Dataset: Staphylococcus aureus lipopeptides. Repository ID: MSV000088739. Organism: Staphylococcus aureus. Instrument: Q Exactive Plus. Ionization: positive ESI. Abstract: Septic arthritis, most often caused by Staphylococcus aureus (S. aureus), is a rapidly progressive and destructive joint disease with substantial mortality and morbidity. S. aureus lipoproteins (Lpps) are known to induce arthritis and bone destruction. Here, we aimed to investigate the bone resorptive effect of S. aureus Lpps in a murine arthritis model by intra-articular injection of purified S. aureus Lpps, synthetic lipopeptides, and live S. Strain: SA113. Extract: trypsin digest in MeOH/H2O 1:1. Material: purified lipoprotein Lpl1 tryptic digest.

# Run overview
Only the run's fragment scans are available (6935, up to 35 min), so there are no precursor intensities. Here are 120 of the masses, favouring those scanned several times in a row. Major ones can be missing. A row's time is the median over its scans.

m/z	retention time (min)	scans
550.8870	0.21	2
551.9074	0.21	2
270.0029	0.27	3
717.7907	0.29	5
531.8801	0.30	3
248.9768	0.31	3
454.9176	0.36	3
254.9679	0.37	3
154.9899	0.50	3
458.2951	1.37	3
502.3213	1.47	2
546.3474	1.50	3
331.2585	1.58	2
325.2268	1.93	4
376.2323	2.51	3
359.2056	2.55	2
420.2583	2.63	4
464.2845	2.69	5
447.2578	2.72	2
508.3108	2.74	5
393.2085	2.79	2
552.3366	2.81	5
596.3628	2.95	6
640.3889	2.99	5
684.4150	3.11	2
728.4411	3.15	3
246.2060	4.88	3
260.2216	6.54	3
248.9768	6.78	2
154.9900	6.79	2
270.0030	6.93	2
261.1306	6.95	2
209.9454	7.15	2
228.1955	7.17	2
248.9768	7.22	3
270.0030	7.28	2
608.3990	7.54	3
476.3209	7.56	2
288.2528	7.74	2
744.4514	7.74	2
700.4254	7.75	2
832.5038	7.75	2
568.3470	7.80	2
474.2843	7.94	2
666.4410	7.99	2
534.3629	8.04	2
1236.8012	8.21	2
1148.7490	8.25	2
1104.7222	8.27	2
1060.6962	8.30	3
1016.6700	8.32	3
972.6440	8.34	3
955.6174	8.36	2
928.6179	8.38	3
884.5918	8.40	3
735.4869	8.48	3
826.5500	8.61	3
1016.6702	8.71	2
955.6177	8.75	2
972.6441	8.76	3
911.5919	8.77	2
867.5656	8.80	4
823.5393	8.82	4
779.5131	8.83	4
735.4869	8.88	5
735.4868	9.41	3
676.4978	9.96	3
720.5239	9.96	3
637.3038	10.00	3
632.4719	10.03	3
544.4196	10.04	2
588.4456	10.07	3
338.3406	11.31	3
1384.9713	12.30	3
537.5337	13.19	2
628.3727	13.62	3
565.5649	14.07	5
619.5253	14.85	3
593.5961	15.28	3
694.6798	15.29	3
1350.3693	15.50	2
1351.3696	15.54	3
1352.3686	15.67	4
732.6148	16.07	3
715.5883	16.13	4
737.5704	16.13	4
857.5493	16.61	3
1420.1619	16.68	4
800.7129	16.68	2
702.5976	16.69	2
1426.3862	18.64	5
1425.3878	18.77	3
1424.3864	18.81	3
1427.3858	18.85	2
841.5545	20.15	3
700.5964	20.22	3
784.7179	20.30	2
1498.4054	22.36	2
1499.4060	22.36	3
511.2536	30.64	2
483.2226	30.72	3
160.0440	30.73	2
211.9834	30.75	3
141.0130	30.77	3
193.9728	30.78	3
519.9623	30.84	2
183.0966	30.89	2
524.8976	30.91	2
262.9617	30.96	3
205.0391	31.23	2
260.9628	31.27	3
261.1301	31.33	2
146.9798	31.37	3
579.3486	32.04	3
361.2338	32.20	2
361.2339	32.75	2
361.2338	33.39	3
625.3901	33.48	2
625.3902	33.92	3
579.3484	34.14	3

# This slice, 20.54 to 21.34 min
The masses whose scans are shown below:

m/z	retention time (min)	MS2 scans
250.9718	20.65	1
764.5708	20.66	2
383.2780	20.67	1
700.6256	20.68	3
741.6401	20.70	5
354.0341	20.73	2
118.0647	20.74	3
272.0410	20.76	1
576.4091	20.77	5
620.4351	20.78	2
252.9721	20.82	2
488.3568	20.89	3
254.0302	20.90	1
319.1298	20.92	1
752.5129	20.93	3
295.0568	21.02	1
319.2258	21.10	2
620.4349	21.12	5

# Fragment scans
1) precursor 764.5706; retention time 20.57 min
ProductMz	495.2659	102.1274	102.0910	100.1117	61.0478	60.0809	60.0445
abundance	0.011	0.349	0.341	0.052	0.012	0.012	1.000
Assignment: By mass alone: 102.1274 C6H16N+, 102.0910 C5H12NO+, 100.1117 C6H14N+, 60.0445 C2H6NO+.

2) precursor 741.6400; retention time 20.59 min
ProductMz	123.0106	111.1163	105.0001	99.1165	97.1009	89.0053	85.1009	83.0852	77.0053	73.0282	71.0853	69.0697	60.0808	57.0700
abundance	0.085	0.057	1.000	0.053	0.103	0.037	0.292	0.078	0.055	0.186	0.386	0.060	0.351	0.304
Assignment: By mass alone: 111.1163 C8H15+, 99.1165 C7H15+, 97.1009 C7H13+, 85.1009 C6H13+, 83.0852 C6H11+, 73.0282 C3H5O2+, 71.0853 C5H11+, 69.0697 C5H9+, 60.0808 C3H10N+, 57.0700 C4H9+.

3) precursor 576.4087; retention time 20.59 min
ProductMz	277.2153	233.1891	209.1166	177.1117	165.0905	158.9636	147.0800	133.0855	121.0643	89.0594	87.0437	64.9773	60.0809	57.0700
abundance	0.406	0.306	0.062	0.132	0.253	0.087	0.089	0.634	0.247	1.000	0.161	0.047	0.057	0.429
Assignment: Ion formula C30H58NO9+; adduct and structure open. Likely class: Benzene and substituted derivatives.
Peak assignments:
- 57.0700 C4H9+
- 87.0437 C4H7O2+
- 89.0594 C4H9O2+
- 121.0643 C8H9O+
- 133.0855 C6H13O3+
- 147.0800 C10H11O+
- 165.0905 C10H13O2+
- 177.1117 C8H17O4+
- 209.1166 C12H17O3+
- 233.1891 C16H25O+
- 277.2153 C18H29O2+

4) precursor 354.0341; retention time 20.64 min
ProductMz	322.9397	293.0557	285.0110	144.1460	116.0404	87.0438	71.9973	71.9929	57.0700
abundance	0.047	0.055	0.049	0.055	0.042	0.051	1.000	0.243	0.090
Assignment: By mass alone: 87.0438 C4H7O2+, 57.0700 C4H9+.

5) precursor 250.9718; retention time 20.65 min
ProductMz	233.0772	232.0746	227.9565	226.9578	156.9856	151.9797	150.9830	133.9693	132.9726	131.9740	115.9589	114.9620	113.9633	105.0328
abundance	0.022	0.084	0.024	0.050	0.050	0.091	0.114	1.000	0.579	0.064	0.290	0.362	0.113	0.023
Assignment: Reads as inorganic or metal-containing ion.

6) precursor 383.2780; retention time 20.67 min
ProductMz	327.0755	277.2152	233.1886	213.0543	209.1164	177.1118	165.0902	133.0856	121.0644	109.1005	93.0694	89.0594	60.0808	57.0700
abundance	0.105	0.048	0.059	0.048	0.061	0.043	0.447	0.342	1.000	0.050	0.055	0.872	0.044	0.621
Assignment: [M+H]+ of C22H38O5, probably Triton X-45(n=4), CC(C)(C)CC(C)(C)c1ccc(OCCOCCOCCOCCO)cc1. Likely class: Benzene and substituted derivatives.
Peak assignments:
- 57.0700 C4H9+
- 93.0694 C7H9+
- 109.1005 C8H13+
- 121.0644 C8H9O+
- 165.0902 C10H13O2+
- 209.1164 C12H17O3+
- 233.1886 C16H25O+
- 277.2152 C18H29O2+
Possible structures for C22H38O5 [M+H]+ (probability):
- 74% Triton X-45(n=4), CC(C)(C)CC(C)(C)c1ccc(OCCOCCOCCOCCO)cc1
- 26% none of these

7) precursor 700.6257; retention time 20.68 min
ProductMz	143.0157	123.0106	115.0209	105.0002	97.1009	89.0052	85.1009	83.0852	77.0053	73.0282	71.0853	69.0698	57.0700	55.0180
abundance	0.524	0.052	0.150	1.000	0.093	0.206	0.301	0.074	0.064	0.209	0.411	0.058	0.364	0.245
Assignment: Best ion formula, uncertain: C42H86NO4S+.
Peak assignments:
- 55.0180 C3H3O+
- 57.0700 C4H9+
- 69.0698 C5H9+
- 71.0853 C5H11+
- 73.0282 C3H5O2+
- 77.0053 C2H5OS+
- 83.0852 C6H11+
- 85.1009 C6H13+
- 89.0052 C3H5OS+
- 97.1009 C7H13+
- 105.0002 C3H5O2S+
- 115.0209 C5H7OS+
- 123.0106 C3H7O3S+
- 143.0157 C6H7O2S+
Possible structures for C42H82O4S [M+NH4]+ (probability):
- 22% octadecyl 3-(3-octadecoxy-3-oxopropyl)sulfanylpropanoate, CCCCCCCCCCCCCCCCCCOC(=O)CCSCCC(=O)OCCCCCCCCCCCCCCCCCC
- 7% CC(C)CCCCCCCCCCCCCCCOC(=O)CCSCCC(=O)OCCCCCCCCCCCCCCCC(C)C
- 5% CCCCCCCCC(CCCCCCCC)COC(=O)CCSCCC(=O)OCC(CCCCCCCC)CCCCCCCC
- 3% CCCCCCCCCCC(CCCCCCCC)COC(=O)CCSCCC(=O)OCC(CCCCCC)CCCCCCCC
- 63% none of these

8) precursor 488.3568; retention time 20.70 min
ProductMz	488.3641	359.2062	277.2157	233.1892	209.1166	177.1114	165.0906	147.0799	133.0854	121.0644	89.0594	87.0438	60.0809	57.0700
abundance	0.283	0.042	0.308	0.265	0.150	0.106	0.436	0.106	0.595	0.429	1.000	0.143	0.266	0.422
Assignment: Ion formula C26H50NO7+; adduct and structure open. Likely class: Benzene and substituted derivatives.
Peak assignments:
- 57.0700 C4H9+
- 87.0438 C4H7O2+
- 121.0644 C8H9O+
- 147.0799 C10H11O+
- 165.0906 C10H13O2+
- 209.1166 C12H17O3+
- 233.1892 C16H25O+
- 359.2062 C18H31O7+

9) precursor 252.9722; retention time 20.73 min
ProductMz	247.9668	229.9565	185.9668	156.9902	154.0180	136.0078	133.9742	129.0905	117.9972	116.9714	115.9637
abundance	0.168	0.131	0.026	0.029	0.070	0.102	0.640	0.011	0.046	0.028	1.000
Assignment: Reads as inorganic or metal-containing ion.

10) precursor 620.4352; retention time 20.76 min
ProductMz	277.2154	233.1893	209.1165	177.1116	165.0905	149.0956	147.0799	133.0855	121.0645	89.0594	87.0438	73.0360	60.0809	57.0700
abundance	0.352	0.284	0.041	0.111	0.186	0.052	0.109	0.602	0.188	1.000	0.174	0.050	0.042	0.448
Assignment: Level 3: related to the [M+NH4]+ ion of Nonoxynol-9, CCCCCCCCCc1ccc(OCCOCCOCCOCCOCCOCCOCCOCCOCCO)cc1, with -CH2 (-14.0157 Da). Likely C32H58O10, observed as [M+NH4]+. Most simply one CH2 fewer (demethylated form or lower homolog), position undetermined. The link is tentative.
Peak assignments:
- 57.0700 C4H9+
- 87.0438 C4H7O2+
- 89.0594 C4H9O2+
- 121.0645 C8H9O+
- 133.0855 C6H13O3+
- 147.0799 C10H11O+
- 149.0956 C10H13O+
- 165.0905 C10H13O2+
- 177.1116 C8H17O4+
- 209.1165 C12H17O3+
- 233.1893 C16H25O+
- 277.2154 C18H29O2+

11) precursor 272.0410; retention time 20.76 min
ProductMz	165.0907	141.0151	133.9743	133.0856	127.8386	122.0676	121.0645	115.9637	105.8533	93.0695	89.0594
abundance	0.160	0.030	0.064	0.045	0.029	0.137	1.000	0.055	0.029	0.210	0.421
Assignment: By mass alone: 121.0645 C8H9O+, 93.0695 C7H9+, 89.0594 C4H9O2+. Commonly read as 89.0594 (polyethylene glycol unit), though other structures fit.

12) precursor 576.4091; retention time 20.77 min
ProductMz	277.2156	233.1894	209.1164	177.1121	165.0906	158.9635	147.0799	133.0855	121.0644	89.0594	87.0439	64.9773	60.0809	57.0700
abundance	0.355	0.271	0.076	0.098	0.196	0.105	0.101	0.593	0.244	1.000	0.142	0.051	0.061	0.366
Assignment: Ion formula C30H58NO9+; adduct and structure open. Likely class: Benzene and substituted derivatives.
Peak assignments:
- 57.0700 C4H9+
- 87.0439 C4H7O2+
- 89.0594 C4H9O2+
- 121.0644 C8H9O+
- 133.0855 C6H13O3+
- 147.0799 C10H11O+
- 165.0906 C10H13O2+
- 177.1121 C8H17O4+
- 209.1164 C12H17O3+
- 233.1894 C16H25O+
- 277.2156 C18H29O2+

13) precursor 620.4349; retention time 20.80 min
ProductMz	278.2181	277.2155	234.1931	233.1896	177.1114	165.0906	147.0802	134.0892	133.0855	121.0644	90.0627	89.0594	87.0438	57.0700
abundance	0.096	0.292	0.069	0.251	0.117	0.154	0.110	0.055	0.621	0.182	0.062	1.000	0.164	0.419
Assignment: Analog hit: Nonoxynol-9 | CCCCCCCCCc1ccc(OCCOCCOCCOCCOCCOCCOCCOCCOCCO)cc1 | [M+NH4]+ | delta -14.0157 | -CH2. Likely C32H58O10, observed as [M+NH4]+. Probably one CH2 fewer (demethylated form or lower homolog); the site is not known. Treat the relationship as a lead only.
Peak assignments:
- 57.0700 C4H9+
- 87.0438 C4H7O2+
- 89.0594 C4H9O2+
- 121.0644 C8H9O+
- 133.0855 C6H13O3+
- 147.0802 C10H11O+
- 165.0906 C10H13O2+
- 177.1114 C8H17O4+
- 233.1896 C16H25O+
- 277.2155 C18H29O2+

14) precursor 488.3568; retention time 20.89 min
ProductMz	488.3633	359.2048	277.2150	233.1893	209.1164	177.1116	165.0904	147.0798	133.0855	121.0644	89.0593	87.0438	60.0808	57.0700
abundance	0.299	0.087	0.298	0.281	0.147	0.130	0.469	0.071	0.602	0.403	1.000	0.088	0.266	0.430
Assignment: Ion formula C26H50NO7+; adduct and structure open. Likely class: Benzene and substituted derivatives.
Peak assignments:
- 57.0700 C4H9+
- 87.0438 C4H7O2+
- 121.0644 C8H9O+
- 147.0798 C10H11O+
- 165.0904 C10H13O2+
- 209.1164 C12H17O3+
- 233.1893 C16H25O+
- 359.2048 C18H31O7+

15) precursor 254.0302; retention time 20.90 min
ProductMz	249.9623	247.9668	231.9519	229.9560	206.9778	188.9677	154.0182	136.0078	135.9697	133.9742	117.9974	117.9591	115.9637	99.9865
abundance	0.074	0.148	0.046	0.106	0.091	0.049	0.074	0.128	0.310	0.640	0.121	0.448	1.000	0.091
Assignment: Reads as inorganic or metal-containing ion.

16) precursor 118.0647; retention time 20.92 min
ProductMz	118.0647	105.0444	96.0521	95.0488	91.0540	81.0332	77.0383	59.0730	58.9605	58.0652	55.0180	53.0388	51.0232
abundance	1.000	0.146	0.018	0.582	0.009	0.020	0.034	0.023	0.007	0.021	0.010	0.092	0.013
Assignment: Best ion formula, uncertain: C8H8N+.

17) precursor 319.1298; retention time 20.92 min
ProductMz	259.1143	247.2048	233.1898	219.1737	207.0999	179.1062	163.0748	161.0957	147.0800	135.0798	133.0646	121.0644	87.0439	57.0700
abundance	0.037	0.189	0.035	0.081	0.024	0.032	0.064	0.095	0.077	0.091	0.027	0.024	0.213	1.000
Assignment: Tentative formulas, best first: C14H24O6P+, score 0.57; C19H20NaO3+, score 0.09; C15H24ClO5+, score 0.08. The first would be C14H23O6P as [M+H]+. Under C14H24O6P+: fragments: 163.0748 C10H11O2+, 161.0957 C11H13O+, 147.0800 C10H11O+, 135.0798 C9H11O+, 87.0439 C4H7O2+, 57.0700 C4H9+.

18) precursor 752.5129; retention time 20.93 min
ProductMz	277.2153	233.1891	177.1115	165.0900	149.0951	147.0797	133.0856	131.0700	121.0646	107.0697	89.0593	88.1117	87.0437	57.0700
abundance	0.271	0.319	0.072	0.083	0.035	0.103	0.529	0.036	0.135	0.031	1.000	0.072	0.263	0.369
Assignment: [M+NH4]+ of C38H70O13, probably CC(C)(C)CC(C)(C)c1ccc(OCCOCCOCCOCCOCCOCCOCCOCCOCCOCCOCCOCCO)cc1. Likely class: Benzene and substituted derivatives.
Peak assignments:
- 57.0700 C4H9+
- 87.0437 C4H7O2+
- 89.0593 C4H9O2+
- 121.0646 C8H9O+
- 133.0856 C6H13O3+
- 147.0797 C10H11O+
- 165.0900 C10H13O2+
- 177.1115 C8H17O4+
- 233.1891 C16H25O+
- 277.2153 C18H29O2+
Possible structures for C38H70O13 [M+NH4]+ (probability):
- 75% CC(C)(C)CC(C)(C)c1ccc(OCCOCCOCCOCCOCCOCCOCCOCCOCCOCCOCCOCCO)cc1
- 4% CCCCCCCCc1ccc(OCCOCCOCCOCCOCCOCCOCCOCCOCCOCCOCCOCCO)cc1
- 21% none of these

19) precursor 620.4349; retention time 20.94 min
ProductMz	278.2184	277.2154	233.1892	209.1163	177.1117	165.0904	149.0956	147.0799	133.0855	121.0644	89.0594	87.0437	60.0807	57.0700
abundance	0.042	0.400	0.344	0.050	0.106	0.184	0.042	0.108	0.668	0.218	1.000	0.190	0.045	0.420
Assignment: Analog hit: Nonoxynol-9 | CCCCCCCCCc1ccc(OCCOCCOCCOCCOCCOCCOCCOCCOCCO)cc1 | [M+NH4]+ | delta -14.0157 | -CH2. Ion C32H62NO10+, neutral C32H58O10. Suggests one CH2 fewer (demethylated form or lower homolog). The link is tentative.
Peak assignments:
- 57.0700 C4H9+
- 87.0437 C4H7O2+
- 89.0594 C4H9O2+
- 121.0644 C8H9O+
- 133.0855 C6H13O3+
- 147.0799 C10H11O+
- 149.0956 C10H13O+
- 165.0904 C10H13O2+
- 177.1117 C8H17O4+
- 209.1163 C12H17O3+
- 233.1892 C16H25O+
- 277.2154 C18H29O2+

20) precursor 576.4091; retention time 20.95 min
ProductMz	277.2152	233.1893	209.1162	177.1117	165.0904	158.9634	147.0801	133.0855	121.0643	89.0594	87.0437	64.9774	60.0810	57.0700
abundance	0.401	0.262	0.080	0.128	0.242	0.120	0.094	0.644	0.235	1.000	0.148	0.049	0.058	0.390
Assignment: Ion formula C30H58NO9+; adduct and structure open. Likely class: Benzene and substituted derivatives.
Peak assignments:
- 57.0700 C4H9+
- 87.0437 C4H7O2+
- 89.0594 C4H9O2+
- 121.0643 C8H9O+
- 133.0855 C6H13O3+
- 147.0801 C10H11O+
- 165.0904 C10H13O2+
- 177.1117 C8H17O4+
- 209.1162 C12H17O3+
- 233.1893 C16H25O+
- 277.2152 C18H29O2+

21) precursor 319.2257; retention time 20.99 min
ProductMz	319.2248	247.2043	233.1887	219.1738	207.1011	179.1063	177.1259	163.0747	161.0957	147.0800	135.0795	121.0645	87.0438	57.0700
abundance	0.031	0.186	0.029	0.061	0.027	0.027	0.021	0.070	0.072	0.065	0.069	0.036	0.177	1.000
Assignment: Ion formula C20H31O3+; adduct and structure open. Likely class: Benzene and substituted derivatives.
Peak assignments:
- 57.0700 C4H9+
- 87.0438 C4H7O2+
- 135.0795 C9H11O+
- 147.0800 C10H11O+
- 161.0957 C11H13O+
- 163.0747 C10H11O2+
- 219.1738 C15H23O+
- 247.2043 C17H27O+
- 319.2248 C20H31O3+ precursor

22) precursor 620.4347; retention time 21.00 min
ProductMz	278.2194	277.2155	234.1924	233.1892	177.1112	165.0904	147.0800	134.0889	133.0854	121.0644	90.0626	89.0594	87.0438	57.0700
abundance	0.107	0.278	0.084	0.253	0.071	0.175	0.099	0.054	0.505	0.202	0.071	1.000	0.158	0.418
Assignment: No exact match. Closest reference: Nonoxynol-9, CCCCCCCCCc1ccc(OCCOCCOCCOCCOCCOCCOCCOCCOCCO)cc1 ([M+NH4]+ 634.4525), shifted by -14.0157 (-CH2). Likely C32H58O10, observed as [M+NH4]+. Suggests one CH2 fewer (demethylated form or lower homolog). The scaffold is a hypothesis.
Peak assignments:
- 57.0700 C4H9+
- 87.0438 C4H7O2+
- 89.0594 C4H9O2+
- 121.0644 C8H9O+
- 133.0854 C6H13O3+
- 147.0800 C10H11O+
- 165.0904 C10H13O2+
- 177.1112 C8H17O4+
- 233.1892 C16H25O+
- 277.2155 C18H29O2+

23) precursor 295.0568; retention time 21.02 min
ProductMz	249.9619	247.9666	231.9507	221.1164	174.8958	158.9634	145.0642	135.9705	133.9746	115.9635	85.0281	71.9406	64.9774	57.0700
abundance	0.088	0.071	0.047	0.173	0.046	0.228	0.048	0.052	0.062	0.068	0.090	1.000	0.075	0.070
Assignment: Reads as inorganic or metal-containing ion.

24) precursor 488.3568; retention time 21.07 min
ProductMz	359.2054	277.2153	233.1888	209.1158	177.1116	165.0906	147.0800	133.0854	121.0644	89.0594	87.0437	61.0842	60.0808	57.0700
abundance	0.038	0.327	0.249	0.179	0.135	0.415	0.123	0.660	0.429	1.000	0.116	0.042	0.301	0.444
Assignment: Ion formula C26H50NO7+; adduct and structure open. Likely class: Benzene and substituted derivatives.
Peak assignments:
- 57.0700 C4H9+
- 87.0437 C4H7O2+
- 121.0644 C8H9O+
- 147.0800 C10H11O+
- 165.0906 C10H13O2+
- 209.1158 C12H17O3+
- 233.1888 C16H25O+

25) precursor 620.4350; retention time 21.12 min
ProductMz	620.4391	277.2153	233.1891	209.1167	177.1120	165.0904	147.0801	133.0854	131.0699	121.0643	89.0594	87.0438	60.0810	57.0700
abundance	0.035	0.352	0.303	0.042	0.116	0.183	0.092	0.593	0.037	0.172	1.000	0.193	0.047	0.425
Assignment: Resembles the [M+NH4]+ spectrum of Nonoxynol-9 (CCCCCCCCCc1ccc(OCCOCCOCCOCCOCCOCCOCCOCCOCCO)cc1, m/z 634.4525); the precursor differs by -CH2. So [M+NH4]+ of C32H58O10. Most simply one CH2 fewer (demethylated form or lower homolog), position undetermined. The formula is firmer than the structure.
Peak assignments:
- 57.0700 C4H9+
- 87.0438 C4H7O2+
- 89.0594 C4H9O2+
- 121.0643 C8H9O+
- 131.0699 C6H11O3+
- 133.0854 C6H13O3+
- 147.0801 C10H11O+
- 165.0904 C10H13O2+
- 177.1120 C8H17O4+
- 209.1167 C12H17O3+
- 233.1891 C16H25O+
- 277.2153 C18H29O2+
- 620.4391 C32H62NO10+ precursor

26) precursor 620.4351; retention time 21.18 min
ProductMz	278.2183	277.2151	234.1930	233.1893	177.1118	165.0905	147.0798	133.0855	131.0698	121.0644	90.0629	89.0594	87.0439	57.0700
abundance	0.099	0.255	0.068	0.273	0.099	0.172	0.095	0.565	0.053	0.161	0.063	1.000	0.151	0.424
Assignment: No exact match. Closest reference: Nonoxynol-9, CCCCCCCCCc1ccc(OCCOCCOCCOCCOCCOCCOCCOCCOCCO)cc1 ([M+NH4]+ 634.4525), shifted by -14.0157 (-CH2). Ion C32H62NO10+, neutral C32H58O10. Suggests one CH2 fewer (demethylated form or lower homolog). The scaffold is a hypothesis.
Peak assignments:
- 57.0700 C4H9+
- 87.0439 C4H7O2+
- 89.0594 C4H9O2+
- 121.0644 C8H9O+
- 131.0698 C6H11O3+
- 133.0855 C6H13O3+
- 147.0798 C10H11O+
- 165.0905 C10H13O2+
- 177.1118 C8H17O4+
- 233.1893 C16H25O+
- 277.2151 C18H29O2+

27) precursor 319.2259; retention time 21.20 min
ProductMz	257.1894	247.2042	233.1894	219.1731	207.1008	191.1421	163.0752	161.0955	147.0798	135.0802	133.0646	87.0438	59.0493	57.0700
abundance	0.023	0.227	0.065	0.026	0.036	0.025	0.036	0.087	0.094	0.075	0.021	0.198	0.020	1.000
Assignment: Ion formula C20H31O3+; adduct and structure open. Likely class: Benzene and substituted derivatives.
Peak assignments:
- 57.0700 C4H9+
- 87.0438 C4H7O2+
- 135.0802 C9H11O+
- 147.0798 C10H11O+
- 161.0955 C11H13O+
- 233.1894 C16H25O+
- 247.2042 C17H27O+

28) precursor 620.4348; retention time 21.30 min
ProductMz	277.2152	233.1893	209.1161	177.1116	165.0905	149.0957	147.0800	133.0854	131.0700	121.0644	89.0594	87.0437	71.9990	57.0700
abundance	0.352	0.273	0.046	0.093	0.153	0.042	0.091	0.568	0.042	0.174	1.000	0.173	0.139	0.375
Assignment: Level 3: related to the [M+NH4]+ ion of Nonoxynol-9, CCCCCCCCCc1ccc(OCCOCCOCCOCCOCCOCCOCCOCCOCCO)cc1, with -CH2 (-14.0157 Da). So [M+NH4]+ of C32H58O10. Likely change: one CH2 fewer (demethylated form or lower homolog). The formula is firmer than the structure.
Peak assignments:
- 57.0700 C4H9+
- 87.0437 C4H7O2+
- 89.0594 C4H9O2+
- 121.0644 C8H9O+
- 131.0700 C6H11O3+
- 133.0854 C6H13O3+
- 147.0800 C10H11O+
- 149.0957 C10H13O+
- 165.0905 C10H13O2+
- 177.1116 C8H17O4+
- 209.1161 C12H17O3+
- 233.1893 C16H25O+
- 277.2152 C18H29O2+

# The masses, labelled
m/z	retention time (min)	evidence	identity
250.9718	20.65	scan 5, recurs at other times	probably an inorganic or metal-containing ion (perhaps background, or a peak's tail)
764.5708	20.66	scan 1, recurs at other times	unlabelled (perhaps background, or a peak's tail)
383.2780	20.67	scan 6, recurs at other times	likely Triton X-45(n=4), C22H38O5 [M+H]+, usually a lab contaminant (perhaps background, or a peak's tail)
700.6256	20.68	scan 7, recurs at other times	tentatively C42H86NO4S+ (perhaps background, or a peak's tail)
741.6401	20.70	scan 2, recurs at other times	unlabelled (perhaps background, or a peak's tail)
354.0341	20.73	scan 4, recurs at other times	unlabelled (perhaps background, or a peak's tail)
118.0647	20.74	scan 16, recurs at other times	tentatively C8H8N+ (perhaps background, or a peak's tail)
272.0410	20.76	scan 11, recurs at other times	unlabelled (perhaps background, or a peak's tail)
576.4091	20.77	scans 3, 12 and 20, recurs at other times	C30H58NO9+ (perhaps background, or a peak's tail)
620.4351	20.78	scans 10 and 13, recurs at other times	probably C32H58O10 [M+NH4]+ (perhaps background, or a peak's tail)
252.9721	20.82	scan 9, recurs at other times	probably an inorganic or metal-containing ion (perhaps background, or a peak's tail)
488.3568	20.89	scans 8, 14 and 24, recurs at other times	C26H50NO7+ (perhaps background, or a peak's tail)
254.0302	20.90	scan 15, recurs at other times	probably an inorganic or metal-containing ion (perhaps background, or a peak's tail)
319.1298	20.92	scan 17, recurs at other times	unlabelled (perhaps background, or a peak's tail)
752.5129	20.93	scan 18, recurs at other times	likely CC(C)(C)CC(C)(C)c1ccc(OCCOCCOCCOCCOCCOCCOCCOCCOCCOCCOCCOCCO)cc1, C38H70O13 [M+NH4]+, usually a lab contaminant (perhaps background, or a peak's tail)
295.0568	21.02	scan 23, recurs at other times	probably an inorganic or metal-containing ion (perhaps background, or a peak's tail)
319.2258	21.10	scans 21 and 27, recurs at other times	C20H31O3+ (perhaps background, or a peak's tail)
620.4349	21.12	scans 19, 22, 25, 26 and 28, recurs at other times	probably C32H58O10 [M+NH4]+ (perhaps background, or a peak's tail)